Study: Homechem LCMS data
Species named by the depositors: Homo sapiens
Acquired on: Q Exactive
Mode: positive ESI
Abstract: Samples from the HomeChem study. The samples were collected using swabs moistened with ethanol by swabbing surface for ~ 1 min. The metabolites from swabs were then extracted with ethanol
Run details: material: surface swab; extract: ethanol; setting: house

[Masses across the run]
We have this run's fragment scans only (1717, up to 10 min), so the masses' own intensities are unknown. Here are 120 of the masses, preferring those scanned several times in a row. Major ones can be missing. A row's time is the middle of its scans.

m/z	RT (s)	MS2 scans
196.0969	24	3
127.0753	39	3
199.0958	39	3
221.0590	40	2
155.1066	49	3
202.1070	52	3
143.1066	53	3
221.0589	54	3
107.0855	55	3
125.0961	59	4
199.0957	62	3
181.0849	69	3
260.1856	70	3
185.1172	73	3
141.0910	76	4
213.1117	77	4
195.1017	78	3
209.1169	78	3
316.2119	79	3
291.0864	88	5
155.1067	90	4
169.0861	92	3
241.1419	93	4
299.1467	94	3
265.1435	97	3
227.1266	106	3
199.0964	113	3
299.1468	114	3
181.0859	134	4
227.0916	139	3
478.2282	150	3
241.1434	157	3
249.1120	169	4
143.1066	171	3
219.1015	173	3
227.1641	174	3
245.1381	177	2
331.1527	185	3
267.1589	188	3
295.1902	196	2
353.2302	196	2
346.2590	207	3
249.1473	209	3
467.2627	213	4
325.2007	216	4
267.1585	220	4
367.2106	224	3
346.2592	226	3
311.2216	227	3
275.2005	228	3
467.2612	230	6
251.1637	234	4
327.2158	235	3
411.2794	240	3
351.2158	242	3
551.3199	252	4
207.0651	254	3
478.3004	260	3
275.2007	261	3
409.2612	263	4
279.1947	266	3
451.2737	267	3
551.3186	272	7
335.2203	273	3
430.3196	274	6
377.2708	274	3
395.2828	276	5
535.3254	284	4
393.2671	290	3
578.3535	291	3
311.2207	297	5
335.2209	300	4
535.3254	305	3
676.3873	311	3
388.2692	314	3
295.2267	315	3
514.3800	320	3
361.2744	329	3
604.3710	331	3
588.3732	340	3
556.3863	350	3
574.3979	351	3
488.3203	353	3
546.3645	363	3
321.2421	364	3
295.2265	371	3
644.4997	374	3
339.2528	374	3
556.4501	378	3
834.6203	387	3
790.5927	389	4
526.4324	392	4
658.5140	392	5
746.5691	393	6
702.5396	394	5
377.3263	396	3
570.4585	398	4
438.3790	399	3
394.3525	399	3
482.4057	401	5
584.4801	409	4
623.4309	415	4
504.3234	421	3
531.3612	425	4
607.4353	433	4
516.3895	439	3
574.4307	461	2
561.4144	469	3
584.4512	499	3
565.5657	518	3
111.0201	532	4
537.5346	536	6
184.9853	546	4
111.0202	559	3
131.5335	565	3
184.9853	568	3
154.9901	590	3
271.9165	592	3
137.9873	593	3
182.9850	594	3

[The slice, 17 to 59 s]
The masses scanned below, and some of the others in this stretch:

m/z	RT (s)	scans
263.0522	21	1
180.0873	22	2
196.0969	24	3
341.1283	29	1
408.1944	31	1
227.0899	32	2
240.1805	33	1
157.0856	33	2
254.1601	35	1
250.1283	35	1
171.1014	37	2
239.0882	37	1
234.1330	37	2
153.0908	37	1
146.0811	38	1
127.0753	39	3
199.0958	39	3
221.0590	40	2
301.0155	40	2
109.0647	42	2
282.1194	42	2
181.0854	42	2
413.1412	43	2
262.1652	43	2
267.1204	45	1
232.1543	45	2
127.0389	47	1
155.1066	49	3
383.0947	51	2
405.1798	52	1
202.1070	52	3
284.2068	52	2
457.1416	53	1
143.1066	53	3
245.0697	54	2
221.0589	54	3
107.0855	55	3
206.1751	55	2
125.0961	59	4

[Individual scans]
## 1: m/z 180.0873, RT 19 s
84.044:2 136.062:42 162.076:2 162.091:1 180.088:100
Tentative composition C7H10N5O+. Confidence 0.61.
Ranked candidates for C7H9N5O [M+H]+: 2-(6-aminopurin-9-yl)ethanol, Nc1ncnc2c1ncn2CCO, p=0.29; 2-(6-imino-7H-purin-1-yl)ethanol, N=c1c2[nH]cnc2ncn1CCO, p=0.11; none of these, p=0.60
Assigned peaks: 84.044 = C4H6NO+ loss of C3H4N4; 136.062 = C5H6N5+ loss of C2H4O; 162.076 = C7H8N5+ loss of H2O; 180.088 = C7H10N5O+ precursor

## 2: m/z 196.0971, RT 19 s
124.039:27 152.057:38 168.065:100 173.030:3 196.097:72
Ion C10H14NO3+, likely [M]+ of C10H14NO3; structure open. Confidence 0.83.
Ranked candidates for C10H14NO3 [M]+: CCOC(=O)c1ccc[n+](CCO)c1 (in silico), p=0.17; CCOC(=O)c1cc[n+](CCO)cc1 (in silico), p=0.04; none of these, p=0.79
Assigned peaks: 124.039 = C6H6NO2+ loss of C4H8O; 168.065 = C8H10NO3+ loss of C2H4; 196.097 = C10H14NO3+ precursor

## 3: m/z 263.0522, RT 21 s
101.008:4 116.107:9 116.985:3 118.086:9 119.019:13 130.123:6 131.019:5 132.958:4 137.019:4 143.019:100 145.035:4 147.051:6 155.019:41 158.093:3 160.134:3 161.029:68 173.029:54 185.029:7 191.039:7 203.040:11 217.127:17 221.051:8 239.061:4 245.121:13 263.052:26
Small ions: 118.086 C5H12NO2+. Formula: undetermined. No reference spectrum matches.

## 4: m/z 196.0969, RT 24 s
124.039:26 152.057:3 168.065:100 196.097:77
Ion C10H14NO3+, likely [M]+ of C10H14NO3; structure open. Confidence 0.84.
Ranked candidates for C10H14NO3 [M]+: CCOC(=O)c1ccc[n+](CCO)c1 (in silico), p=0.17; CCOC(=O)c1cc[n+](CCO)cc1 (in silico), p=0.04; none of these, p=0.79
Assigned peaks: 124.039 = C6H6NO2+ loss of C4H8O; 168.065 = C8H10NO3+ loss of C2H4; 196.097 = C10H14NO3+ precursor

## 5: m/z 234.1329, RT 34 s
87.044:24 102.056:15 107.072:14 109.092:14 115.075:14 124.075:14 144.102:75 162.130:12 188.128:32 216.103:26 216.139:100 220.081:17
Ion C10H20NO5+, likely [M+H]+ of C10H19NO5; structure open. This scan alone may not settle the call. Confidence 0.76.
Ranked candidates for C10H19NO5 [M+H]+: Hopantenic acid, CC(C)(CO)C(O)C(=O)NCCCC(=O)O, p=0.08; CC(O)C(NC(=O)CCCCCO)C(=O)O (in silico), p=0.04; none of these, p=0.88
Assigned peaks: 87.044 = C4H7O2+; 102.056 = C4H8NO2+; 107.072 = C7H9N+•; 115.075 = C6H11O2+; 124.075 = C7H10NO+; 144.102 = C7H14NO2+ loss of C3H6O3; 188.128 = C9H18NO3+ loss of CH2O2

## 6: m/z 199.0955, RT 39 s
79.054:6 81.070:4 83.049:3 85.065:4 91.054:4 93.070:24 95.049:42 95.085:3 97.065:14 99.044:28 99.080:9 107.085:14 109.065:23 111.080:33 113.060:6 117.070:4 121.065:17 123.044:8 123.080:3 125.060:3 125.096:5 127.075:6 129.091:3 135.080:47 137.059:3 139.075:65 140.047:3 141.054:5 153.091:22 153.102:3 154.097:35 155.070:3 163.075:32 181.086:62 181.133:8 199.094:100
Mass differences fit H2O to 181.086, 2 H2O to 163.075, CH2O2 to 153.091, C2H4O2 to 139.075. Tentative formulas, best first: C10H15O4+ 0.90. The first would be C10H14O4 as [M+H]+. If C10H15O4+: assigned ions: 181.086 C10H13O3+, 163.075 C10H11O2+, 155.070 C8H11O3+, 153.091 C9H13O2+, 141.054 C7H9O3+, 139.075 C8H11O2+, 137.059 C8H9O2+, 129.091 C7H13O2+, 127.075 C7H11O2+, 125.060 C7H9O2+, 123.044 C7H7O2+, 121.065 C8H9O+, 117.070 C9H9+, 113.060 C6H9O2+, 111.080 C7H11O+, 109.065 C7H9O+, 107.085 C8H11+, 99.080 C6H11O+, 99.044 C5H7O2+, 97.065 C6H9O+, 95.085 C7H11+, 95.049 C6H7O+, 93.070 C7H9+, 91.054 C7H7+, 85.065 C5H9O+, 83.049 C5H7O+, 81.070 C6H9+, 79.054 C6H7+. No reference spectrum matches.

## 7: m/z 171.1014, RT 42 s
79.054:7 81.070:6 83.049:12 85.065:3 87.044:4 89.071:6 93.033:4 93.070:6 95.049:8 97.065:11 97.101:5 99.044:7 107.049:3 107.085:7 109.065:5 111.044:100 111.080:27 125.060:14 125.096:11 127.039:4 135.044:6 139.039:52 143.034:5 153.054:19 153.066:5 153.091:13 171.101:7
Ion C9H15O3+, likely [M+H]+ of C9H14O3; structure open. Confidence 0.79.
Assigned peaks: 79.054 = C6H7+ loss of C3H8O3; 81.070 = C6H9+ loss of C3H6O3; 83.049 = C5H7O+ loss of C4H8O2; 93.033 = C6H5O+; 93.070 = C7H9+ loss of C2H6O3; 95.049 = C6H7O+ loss of C3H8O2; 97.065 = C6H9O+ loss of C3H6O2; 97.101 = C7H13+ loss of C2H2O3; 99.044 = C5H7O2+ loss of C4H8O; 107.085 = C8H11+ loss of CH2O2 + H2O; 109.065 = C7H9O+ loss of C2H6O2; 111.044 = C6H7O2+ loss of C3H8O; 111.080 = C7H11O+ loss of C2H4O2; 125.060 = C7H9O2+ loss of C2H6O; 127.039 = C6H7O3+ loss of C3H8; 153.091 = C9H13O2+ loss of H2O; 171.101 = C9H15O3+ precursor

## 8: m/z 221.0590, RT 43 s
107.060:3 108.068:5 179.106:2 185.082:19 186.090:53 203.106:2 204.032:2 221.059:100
Ion formula C10H10ClN4+; adduct and structure open. This scan alone may not settle the call. Confidence 0.98.
Assigned peaks: 107.060 = C6H7N2+; 108.068 = C6H8N2+•; 185.082 = C10H9N4+ loss of HCl; 186.090 = C10H10N4+•; 204.032 = C10H7ClN3+ loss of NH3; 221.059 = C10H10ClN4+ precursor

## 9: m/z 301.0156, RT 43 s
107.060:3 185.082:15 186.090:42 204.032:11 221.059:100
Mass differences fit SO3 to 221.059. Tentative formulas, best first: C10H10ClN4O3S+ 0.39. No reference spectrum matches.

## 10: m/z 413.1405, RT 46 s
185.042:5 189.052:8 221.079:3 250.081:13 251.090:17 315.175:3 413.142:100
[M+Na]+ of C17H26O10; a weak lead is COc1cc(CC(O)CO)cc(OC)c1OC1OC(CO)C(O)C(O)C1O or something close to it. Confidence 0.62.
Assigned peaks: 185.042 = C6H10NaO5+; 189.052 = C9H10NaO3+; 221.079 = C10H14NaO4+; 250.081 = C11H15NaO5+•; 251.090 = C11H16NaO5+; 413.142 = C17H26NaO10+ precursor

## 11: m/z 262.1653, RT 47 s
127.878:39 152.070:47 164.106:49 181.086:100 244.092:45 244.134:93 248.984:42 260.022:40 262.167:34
Tentative composition C12H24NO5+. This scan alone may not settle the call.

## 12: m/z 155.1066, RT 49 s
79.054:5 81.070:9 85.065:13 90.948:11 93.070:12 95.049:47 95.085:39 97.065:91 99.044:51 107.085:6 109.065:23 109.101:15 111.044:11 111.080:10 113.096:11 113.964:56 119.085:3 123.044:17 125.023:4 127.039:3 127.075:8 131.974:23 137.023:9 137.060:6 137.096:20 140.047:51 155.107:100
Ion C9H15O2+, likely [M+H]+ of C9H14O2; structure open. Confidence 0.85.
Assigned peaks: 79.054 = C6H7+ loss of C3H8O2; 81.070 = C6H9+ loss of C3H6O2; 85.065 = C5H9O+ loss of C4H6O; 93.070 = C7H9+ loss of C2H6O2; 95.049 = C6H7O+ loss of C3H8O; 95.085 = C7H11+ loss of C2H4O2; 97.065 = C6H9O+ loss of C3H6O; 99.044 = C5H7O2+ loss of C4H8; 107.085 = C8H11+ loss of CH4O2; 109.065 = C7H9O+ loss of C2H6O; 109.101 = C8H13+ loss of CH2O2; 111.044 = C6H7O2+ loss of C3H8; 111.080 = C7H11O+ loss of C2H4O; 113.096 = C7H13O+ loss of C2H2O; 127.075 = C7H11O2+ loss of C2H4; 137.096 = C9H13O+ loss of H2O; 155.107 = C9H15O2+ precursor

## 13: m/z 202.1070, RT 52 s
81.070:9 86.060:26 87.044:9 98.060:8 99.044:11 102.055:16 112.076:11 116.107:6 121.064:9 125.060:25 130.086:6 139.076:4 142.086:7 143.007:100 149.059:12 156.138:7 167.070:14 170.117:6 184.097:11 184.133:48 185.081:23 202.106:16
Ion formula C9H16NO4+; adduct and structure open. Confidence 0.94.
Assigned peaks: 81.070 = C6H9+; 86.060 = C4H8NO+; 87.044 = C4H7O2+; 98.060 = C5H8NO+; 99.044 = C5H7O2+; 102.055 = C4H8NO2+; 112.076 = C6H10NO+ loss of C3H6O3; 116.107 = C6H14NO+ loss of C3H2O3; 121.064 = C8H9O+; 125.060 = C7H9O2+ loss of C2H7NO2; 130.086 = C6H12NO2+ loss of C3H4O2; 139.076 = C8H11O2+ loss of CH5NO2; 142.086 = C7H12NO2+ loss of C2H4O2; 149.059 = C9H9O2+ loss of 2 H2O + NH3; 167.070 = C9H11O3+ loss of H2O + NH3; 184.097 = C9H14NO3+ loss of H2O; 185.081 = C9H13O4+ loss of NH3; 202.106 = C9H16NO4+ precursor

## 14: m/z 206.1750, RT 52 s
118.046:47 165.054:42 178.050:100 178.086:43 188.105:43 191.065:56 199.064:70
Tentative composition C10H24NO3+. This scan alone may not settle the call.

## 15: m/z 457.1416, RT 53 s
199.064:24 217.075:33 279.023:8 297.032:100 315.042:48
Formula: undetermined. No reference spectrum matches.

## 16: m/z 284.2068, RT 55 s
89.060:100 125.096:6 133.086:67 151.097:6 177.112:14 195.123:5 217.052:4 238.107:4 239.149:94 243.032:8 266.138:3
[M+NH4]+ of C12H26O6; best candidate, uncertain: 3,6,9,12,15-Pentaoxaheptadecan-1-ol, CCOCCOCCOCCOCCOCCO. Confidence 0.54. Class: Organooxygen compounds.
Ranked candidates for C12H26O6 [M+NH4]+: 3,6,9,12,15-Pentaoxaheptadecan-1-ol, CCOCCOCCOCCOCCOCCO, p=0.54; none of these, p=0.46
Assigned peaks: 89.060 = C4H9O2+; 151.097 = C6H15O4+; 195.123 = C8H19O5+ loss of C4H11NO; 239.149 = C10H23O6+ loss of C2H7N

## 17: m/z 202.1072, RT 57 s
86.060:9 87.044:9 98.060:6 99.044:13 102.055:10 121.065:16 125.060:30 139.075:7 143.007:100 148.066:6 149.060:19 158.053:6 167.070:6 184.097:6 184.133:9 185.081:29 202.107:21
Ion formula C9H16NO4+; adduct and structure open. Confidence 0.94.
Assigned peaks: 86.060 = C4H8NO+; 87.044 = C4H7O2+; 98.060 = C5H8NO+; 99.044 = C5H7O2+; 102.055 = C4H8NO2+; 121.065 = C8H9O+; 125.060 = C7H9O2+ loss of C2H7NO2; 139.075 = C8H11O2+ loss of CH5NO2; 149.060 = C9H9O2+ loss of 2 H2O + NH3; 167.070 = C9H11O3+ loss of H2O + NH3; 184.097 = C9H14NO3+ loss of H2O; 185.081 = C9H13O4+ loss of NH3; 202.107 = C9H16NO4+ precursor

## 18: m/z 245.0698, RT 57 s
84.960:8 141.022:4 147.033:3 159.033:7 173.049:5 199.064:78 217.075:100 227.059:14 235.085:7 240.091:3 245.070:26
Reads as metal adduct ion. Confidence 0.85.

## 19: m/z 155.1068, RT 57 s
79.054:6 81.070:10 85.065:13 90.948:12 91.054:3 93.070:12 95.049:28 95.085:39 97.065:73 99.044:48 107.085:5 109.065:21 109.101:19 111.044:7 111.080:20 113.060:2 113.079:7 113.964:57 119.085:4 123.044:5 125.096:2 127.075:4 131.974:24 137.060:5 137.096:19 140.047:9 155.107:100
Ion C9H15O2+, likely [M+H]+ of C9H14O2; structure open. Confidence 0.85.
Assigned peaks: 79.054 = C6H7+ loss of C3H8O2; 81.070 = C6H9+ loss of C3H6O2; 85.065 = C5H9O+ loss of C4H6O; 91.054 = C7H7+; 93.070 = C7H9+ loss of C2H6O2; 95.049 = C6H7O+ loss of C3H8O; 95.085 = C7H11+ loss of C2H4O2; 97.065 = C6H9O+ loss of C3H6O; 99.044 = C5H7O2+ loss of C4H8; 107.085 = C8H11+ loss of CH4O2; 109.065 = C7H9O+ loss of C2H6O; 109.101 = C8H13+ loss of CH2O2; 111.044 = C6H7O2+ loss of C3H8; 111.080 = C7H11O+ loss of C2H4O; 119.085 = C9H11+ loss of 2 H2O; 127.075 = C7H11O2+ loss of C2H4; 137.096 = C9H13O+ loss of H2O; 155.107 = C9H15O2+ precursor

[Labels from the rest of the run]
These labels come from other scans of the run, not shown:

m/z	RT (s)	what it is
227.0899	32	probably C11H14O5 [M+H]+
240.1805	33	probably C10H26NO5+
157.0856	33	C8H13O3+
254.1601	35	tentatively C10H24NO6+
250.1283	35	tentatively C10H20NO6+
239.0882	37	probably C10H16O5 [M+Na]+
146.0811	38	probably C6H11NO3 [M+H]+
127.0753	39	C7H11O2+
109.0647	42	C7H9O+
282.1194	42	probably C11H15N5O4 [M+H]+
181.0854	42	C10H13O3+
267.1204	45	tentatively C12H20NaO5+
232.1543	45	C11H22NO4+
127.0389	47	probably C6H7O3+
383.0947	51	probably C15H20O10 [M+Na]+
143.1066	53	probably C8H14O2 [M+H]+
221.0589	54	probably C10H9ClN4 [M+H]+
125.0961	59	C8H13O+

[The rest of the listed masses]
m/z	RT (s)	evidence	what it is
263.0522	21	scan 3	not assigned
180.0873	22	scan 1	tentatively C7H10N5O+
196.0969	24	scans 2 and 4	probably C10H14NO3 [M]+
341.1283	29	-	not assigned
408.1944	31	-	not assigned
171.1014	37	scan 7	probably C9H14O3 [M+H]+
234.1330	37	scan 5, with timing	probably [M+NH4]+ of the molecule that gives 239.0882 (C10H16O5)
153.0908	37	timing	probably [M+H-H2O]+ of the molecule that gives 171.1014 (C9H14O3)
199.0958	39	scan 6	not assigned
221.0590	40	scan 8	probably C10H10ClN4+
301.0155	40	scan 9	not assigned
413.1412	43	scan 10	tentatively COc1cc(CC(O)CO)cc(OC)c1OC1OC(CO)C(O)C(O)C1O or an isomer, C17H26O10 [M+Na]+
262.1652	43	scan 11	tentatively C12H24NO5+
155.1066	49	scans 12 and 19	probably C9H14O2 [M+H]+
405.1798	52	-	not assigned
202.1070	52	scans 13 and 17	C9H16NO4+
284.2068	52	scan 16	tentatively 3,6,9,12,15-Pentaoxaheptadecan-1-ol, C12H26O6 [M+NH4]+, usually a lab contaminant
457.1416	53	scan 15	not assigned
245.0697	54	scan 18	probably a metal adduct ion
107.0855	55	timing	probably [M+H-2H2O]+ of the molecule that gives 143.1066 (C8H14O2)
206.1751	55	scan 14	tentatively C10H24NO3+

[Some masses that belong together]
- At 37 s, 2 masses probably come from one molecule, C9H14O3: 171.1014 [M+H]+ and 153.0908 [M+H-H2O]+.
- At 37 s, 2 masses probably come from one molecule, C10H16O5: 239.0882 [M+Na]+ and 234.1330 [M+NH4]+.
- At 53 s, 2 masses probably come from one molecule, C8H14O2: 143.1066 [M+H]+ and 107.0855 [M+H-2H2O]+.